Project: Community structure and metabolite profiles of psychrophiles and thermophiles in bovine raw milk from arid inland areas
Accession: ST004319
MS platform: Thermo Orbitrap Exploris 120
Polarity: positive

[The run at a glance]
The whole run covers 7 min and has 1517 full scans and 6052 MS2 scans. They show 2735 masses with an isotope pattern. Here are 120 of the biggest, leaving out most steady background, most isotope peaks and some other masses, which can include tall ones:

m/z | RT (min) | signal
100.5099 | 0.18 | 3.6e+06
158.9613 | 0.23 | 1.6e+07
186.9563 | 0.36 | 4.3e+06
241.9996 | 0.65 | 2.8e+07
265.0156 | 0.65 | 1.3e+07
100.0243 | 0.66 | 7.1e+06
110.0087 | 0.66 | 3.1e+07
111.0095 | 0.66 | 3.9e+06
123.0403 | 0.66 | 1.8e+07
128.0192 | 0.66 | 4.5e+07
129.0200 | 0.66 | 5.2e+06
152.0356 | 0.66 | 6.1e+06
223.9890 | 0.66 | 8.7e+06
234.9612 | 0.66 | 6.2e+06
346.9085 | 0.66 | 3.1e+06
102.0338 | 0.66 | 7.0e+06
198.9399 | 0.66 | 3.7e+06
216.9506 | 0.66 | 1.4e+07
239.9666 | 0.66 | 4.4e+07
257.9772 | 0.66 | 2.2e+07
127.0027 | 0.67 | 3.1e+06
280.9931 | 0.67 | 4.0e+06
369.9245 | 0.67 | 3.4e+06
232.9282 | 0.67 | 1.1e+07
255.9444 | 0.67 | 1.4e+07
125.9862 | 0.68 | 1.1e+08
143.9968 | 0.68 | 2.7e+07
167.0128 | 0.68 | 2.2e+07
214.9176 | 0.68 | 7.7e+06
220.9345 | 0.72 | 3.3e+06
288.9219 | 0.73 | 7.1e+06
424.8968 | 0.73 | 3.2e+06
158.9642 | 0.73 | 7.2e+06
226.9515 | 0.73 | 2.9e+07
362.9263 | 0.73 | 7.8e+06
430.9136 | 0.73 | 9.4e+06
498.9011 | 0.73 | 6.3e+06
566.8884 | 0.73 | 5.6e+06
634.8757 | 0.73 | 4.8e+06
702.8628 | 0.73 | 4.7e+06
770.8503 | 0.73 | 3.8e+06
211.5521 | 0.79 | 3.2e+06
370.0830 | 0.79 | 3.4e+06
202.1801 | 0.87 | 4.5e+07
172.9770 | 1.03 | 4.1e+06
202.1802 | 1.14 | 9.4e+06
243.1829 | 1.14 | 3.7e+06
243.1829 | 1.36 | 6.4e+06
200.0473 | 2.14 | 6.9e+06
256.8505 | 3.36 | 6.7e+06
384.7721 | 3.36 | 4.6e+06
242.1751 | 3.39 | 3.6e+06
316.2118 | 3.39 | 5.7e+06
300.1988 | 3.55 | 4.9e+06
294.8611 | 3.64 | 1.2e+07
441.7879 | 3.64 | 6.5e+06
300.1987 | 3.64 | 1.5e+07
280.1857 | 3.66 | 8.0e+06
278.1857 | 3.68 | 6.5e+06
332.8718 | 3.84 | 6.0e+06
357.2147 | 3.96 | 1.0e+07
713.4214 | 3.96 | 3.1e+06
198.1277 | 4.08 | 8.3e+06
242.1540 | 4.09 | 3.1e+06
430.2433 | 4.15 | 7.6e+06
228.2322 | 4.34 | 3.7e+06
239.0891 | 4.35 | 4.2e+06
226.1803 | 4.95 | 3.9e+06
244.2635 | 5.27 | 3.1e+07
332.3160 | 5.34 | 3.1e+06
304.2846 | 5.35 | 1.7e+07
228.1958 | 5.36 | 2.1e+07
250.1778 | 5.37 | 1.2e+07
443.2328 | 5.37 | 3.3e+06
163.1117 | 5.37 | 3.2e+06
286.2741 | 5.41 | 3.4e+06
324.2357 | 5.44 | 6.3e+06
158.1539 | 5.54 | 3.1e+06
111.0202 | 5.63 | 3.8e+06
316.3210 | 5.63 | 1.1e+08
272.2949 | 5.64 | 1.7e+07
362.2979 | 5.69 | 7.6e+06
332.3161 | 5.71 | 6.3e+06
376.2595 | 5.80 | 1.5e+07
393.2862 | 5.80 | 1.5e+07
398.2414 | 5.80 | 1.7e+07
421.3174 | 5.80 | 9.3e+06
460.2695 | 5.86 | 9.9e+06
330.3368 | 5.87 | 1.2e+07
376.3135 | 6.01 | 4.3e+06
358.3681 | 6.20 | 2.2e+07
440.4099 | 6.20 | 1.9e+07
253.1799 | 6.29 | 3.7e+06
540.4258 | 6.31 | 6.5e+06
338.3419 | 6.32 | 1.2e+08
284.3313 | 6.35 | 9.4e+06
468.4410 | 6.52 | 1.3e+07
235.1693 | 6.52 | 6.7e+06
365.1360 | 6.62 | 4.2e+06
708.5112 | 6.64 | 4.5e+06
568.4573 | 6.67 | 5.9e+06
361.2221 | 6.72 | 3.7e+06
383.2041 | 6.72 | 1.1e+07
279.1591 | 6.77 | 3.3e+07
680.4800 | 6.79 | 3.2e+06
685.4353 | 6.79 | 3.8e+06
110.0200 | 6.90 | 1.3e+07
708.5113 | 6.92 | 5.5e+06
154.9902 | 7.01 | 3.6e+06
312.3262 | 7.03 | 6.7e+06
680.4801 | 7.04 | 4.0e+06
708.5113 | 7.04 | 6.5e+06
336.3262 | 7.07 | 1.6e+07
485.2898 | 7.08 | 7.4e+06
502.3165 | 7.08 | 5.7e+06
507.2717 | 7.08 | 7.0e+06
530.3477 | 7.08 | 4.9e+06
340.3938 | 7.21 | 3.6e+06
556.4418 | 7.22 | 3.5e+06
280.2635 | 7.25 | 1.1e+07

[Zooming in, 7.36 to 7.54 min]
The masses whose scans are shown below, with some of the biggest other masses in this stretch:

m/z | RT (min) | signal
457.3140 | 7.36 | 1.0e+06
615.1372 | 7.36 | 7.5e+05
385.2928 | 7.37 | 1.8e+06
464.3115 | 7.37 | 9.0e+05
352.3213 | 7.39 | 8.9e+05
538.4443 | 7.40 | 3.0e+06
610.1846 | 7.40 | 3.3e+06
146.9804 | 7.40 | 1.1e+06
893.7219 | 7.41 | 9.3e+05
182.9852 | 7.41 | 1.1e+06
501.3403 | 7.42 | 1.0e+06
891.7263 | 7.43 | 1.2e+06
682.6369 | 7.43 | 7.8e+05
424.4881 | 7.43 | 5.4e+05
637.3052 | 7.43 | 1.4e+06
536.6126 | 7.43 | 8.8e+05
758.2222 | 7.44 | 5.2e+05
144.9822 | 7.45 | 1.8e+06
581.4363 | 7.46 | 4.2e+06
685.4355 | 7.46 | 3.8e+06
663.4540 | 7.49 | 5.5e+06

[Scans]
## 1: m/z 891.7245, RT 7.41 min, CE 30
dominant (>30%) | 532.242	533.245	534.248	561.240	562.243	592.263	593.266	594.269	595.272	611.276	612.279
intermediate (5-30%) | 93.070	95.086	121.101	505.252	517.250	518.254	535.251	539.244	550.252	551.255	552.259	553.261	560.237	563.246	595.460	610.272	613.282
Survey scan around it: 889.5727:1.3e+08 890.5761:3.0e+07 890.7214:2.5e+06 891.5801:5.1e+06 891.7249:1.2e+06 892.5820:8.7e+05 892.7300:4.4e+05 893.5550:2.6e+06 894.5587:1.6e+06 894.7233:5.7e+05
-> By mass alone: 121.101 C9H13+, 95.086 C7H11+, 93.070 C7H9+. No confident formula. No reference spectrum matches. The spectrum may be mixed.

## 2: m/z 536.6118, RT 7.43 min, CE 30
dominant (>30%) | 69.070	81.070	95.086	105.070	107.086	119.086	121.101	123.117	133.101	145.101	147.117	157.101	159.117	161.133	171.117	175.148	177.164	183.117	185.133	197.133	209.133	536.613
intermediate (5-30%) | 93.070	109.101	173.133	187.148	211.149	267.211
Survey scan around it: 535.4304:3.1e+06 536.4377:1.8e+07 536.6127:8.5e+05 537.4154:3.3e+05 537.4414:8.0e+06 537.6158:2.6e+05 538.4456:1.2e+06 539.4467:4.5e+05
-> Reads as siloxane background ion. This scan alone may not settle the call. Confidence 0.93. The spectrum may be mixed.

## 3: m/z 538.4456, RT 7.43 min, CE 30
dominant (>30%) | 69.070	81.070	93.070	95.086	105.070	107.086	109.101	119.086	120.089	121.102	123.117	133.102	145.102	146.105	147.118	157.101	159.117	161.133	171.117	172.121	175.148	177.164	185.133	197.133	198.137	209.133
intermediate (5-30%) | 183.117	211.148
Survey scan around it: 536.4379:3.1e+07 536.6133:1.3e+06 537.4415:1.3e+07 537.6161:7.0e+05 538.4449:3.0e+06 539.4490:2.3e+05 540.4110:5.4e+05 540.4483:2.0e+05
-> By mass alone: 145.102 C11H13+, 121.102 C9H13+, 119.086 C9H11+, 105.070 C8H9+, 95.086 C7H11+. Candidate ion formulas, none certain: C32H60NO5+, score 0.33. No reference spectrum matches.

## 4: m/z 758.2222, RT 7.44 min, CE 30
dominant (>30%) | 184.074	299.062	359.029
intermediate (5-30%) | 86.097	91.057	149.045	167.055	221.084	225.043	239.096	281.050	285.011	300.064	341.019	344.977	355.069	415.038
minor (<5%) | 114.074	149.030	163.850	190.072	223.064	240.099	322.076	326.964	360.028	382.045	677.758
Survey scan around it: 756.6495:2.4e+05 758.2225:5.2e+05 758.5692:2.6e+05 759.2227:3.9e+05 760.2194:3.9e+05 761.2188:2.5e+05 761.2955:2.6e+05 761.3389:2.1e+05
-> By mass alone: 149.045 C5H9O5+, 86.097 C5H12N+. No confident formula. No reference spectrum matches.

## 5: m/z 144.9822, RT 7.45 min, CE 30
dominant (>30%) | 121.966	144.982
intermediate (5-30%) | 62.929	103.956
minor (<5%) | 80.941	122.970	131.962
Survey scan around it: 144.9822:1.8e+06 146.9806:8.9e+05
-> Reads as inorganic or metal-containing ion. Confidence 0.80.

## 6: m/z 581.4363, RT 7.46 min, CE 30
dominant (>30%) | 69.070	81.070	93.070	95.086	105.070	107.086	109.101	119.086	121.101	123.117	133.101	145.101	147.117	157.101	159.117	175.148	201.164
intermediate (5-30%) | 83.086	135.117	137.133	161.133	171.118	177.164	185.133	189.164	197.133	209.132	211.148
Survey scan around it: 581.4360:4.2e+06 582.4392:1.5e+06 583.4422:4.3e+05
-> C41H57O2+; most likely C41H56O2 as [M+H]+. No structure assigned. Confidence 0.72.

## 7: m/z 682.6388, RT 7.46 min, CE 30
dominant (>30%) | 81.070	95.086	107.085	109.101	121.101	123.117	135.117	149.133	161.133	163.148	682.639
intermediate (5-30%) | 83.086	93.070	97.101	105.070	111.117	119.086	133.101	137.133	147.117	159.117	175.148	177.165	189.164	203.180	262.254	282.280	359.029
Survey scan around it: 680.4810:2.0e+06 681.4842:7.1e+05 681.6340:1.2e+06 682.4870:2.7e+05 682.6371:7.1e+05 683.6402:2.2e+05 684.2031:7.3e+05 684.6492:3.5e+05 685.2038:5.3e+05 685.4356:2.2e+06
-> By mass alone: 123.117 C9H15+, 121.101 C9H13+, 109.101 C8H13+, 95.086 C7H11+, 81.070 C6H9+. No confident formula. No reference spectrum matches.

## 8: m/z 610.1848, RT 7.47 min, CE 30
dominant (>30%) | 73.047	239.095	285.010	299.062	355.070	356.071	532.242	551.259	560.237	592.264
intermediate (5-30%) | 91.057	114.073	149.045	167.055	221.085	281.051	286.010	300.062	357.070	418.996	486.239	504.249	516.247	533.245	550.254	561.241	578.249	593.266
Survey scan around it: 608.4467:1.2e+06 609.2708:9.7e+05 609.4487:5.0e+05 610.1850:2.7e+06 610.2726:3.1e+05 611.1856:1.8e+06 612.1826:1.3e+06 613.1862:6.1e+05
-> Reads as siloxane background ion. This scan alone may not settle the call. Confidence 0.93.

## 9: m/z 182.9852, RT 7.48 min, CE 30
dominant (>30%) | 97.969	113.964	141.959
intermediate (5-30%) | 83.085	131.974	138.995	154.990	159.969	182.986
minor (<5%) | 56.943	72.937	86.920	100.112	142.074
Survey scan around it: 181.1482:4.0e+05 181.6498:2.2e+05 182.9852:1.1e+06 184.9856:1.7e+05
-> Reads as inorganic or metal-containing ion. Confidence 0.80.

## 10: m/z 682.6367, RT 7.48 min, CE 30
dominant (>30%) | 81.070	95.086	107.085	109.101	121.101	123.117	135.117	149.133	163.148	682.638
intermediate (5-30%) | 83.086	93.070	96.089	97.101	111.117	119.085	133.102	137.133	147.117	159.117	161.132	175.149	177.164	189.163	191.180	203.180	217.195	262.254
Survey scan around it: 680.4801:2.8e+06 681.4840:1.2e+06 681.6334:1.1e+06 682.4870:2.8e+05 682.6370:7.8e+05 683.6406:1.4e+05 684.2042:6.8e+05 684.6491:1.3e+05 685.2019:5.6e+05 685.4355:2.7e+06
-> By mass alone: 149.133 C11H17+, 121.101 C9H13+, 109.101 C8H13+, 95.086 C7H11+, 81.070 C6H9+. Candidate ion formulas, none certain: C42H84NO5+, score 0.24. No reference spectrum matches.

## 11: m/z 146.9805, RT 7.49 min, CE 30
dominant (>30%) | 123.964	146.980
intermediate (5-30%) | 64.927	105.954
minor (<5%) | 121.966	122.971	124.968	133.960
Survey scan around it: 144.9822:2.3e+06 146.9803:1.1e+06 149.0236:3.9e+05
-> Probably not a sample metabolite as such: magnesium adduct ion, MgC2H4N2O2Cl+. Confidence 0.69.

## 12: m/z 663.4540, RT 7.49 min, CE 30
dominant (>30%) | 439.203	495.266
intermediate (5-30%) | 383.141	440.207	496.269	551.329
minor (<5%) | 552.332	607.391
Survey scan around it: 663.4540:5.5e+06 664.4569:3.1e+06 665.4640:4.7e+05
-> Assigned product ions: 551.329 C34H48O4P+, 495.266 C30H40O4P+, 439.203 C26H32O4P+, 383.141 C22H24O4P+. [M+H]+ of C42H63O4P, probably Tris(2,4-di-tert-butylphenyl)phosphate, CC(C)(C)c1ccc(OP(=O)(Oc2ccc(C(C)(C)C)cc2C(C)(C)C)Oc2ccc(C(C)(C)C)cc2C(C)(C)C)c(C(C)(C)C)c1. Confidence 0.83. Likely class: Organic phosphoric acids and derivatives.
Structure candidates for C42H63O4P [M+H]+, most likely first: Tris(2,4-di-tert-butylphenyl)phosphate, CC(C)(C)c1ccc(OP(=O)(Oc2ccc(C(C)(C)C)cc2C(C)(C)C)Oc2ccc(C(C)(C)C)cc2C(C)(C)C)c(C(C)(C)C)c1, p=83% | other, p=17%

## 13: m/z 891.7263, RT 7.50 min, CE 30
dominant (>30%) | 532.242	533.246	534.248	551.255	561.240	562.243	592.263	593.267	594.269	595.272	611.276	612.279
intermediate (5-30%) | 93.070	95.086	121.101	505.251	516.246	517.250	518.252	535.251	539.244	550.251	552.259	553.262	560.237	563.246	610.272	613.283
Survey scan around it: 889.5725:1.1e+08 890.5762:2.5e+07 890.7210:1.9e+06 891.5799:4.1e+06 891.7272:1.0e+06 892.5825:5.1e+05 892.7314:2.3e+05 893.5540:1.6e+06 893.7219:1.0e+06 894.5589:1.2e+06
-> By mass alone: 121.101 C9H13+, 95.086 C7H11+, 93.070 C7H9+. No confident formula. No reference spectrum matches. The spectrum may be mixed.

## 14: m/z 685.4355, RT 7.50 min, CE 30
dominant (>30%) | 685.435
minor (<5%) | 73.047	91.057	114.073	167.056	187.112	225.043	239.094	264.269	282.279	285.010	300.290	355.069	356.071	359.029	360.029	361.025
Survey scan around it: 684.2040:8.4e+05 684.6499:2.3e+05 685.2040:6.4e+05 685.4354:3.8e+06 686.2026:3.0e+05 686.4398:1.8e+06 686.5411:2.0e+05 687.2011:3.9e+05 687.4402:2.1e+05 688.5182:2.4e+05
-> Reads as siloxane background ion. Confidence 0.95.

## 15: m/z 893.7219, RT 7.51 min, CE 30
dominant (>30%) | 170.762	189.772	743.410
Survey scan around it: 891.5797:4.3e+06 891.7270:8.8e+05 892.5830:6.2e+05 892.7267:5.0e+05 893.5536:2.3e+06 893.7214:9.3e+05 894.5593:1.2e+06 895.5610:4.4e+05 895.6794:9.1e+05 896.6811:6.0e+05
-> Tentative composition C57H97O7+. This ion alone may not settle the call. Some main peaks are unassigned, so the spectrum may be mixed. The spectrum may be mixed.

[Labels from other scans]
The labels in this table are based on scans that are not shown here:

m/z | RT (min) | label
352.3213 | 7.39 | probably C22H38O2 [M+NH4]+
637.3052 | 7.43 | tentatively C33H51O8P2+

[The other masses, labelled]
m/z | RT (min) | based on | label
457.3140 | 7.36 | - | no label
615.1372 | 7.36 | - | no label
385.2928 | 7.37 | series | likely an ethoxylated polymer, one of a series 44.026 Da apart in neutral mass
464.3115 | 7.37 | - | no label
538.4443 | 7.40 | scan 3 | no label
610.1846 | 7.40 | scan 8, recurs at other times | probably a siloxane background ion (perhaps background, or a peak's tail)
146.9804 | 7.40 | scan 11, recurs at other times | probably a magnesium adduct ion (perhaps background, or a peak's tail)
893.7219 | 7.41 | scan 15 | tentatively C57H97O7+ (the spectrum may be mixed)
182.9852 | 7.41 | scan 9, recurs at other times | probably an inorganic or metal-containing ion (perhaps background, or a peak's tail)
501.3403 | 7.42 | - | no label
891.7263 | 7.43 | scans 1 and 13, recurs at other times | no label (perhaps background, or a peak's tail)
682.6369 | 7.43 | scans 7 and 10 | no label
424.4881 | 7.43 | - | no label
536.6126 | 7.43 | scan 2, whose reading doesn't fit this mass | no label
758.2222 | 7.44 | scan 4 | no label
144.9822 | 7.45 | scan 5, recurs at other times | probably an inorganic or metal-containing ion (perhaps background, or a peak's tail)
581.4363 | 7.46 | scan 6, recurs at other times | probably C41H56O2 [M+H]+ (perhaps background, or a peak's tail)
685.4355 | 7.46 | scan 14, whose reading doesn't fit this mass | no label
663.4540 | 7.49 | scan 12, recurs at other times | likely Tris(2,4-di-tert-butylphenyl)phosphate, C42H63O4P [M+H]+, usually a lab contaminant (perhaps background, or a peak's tail)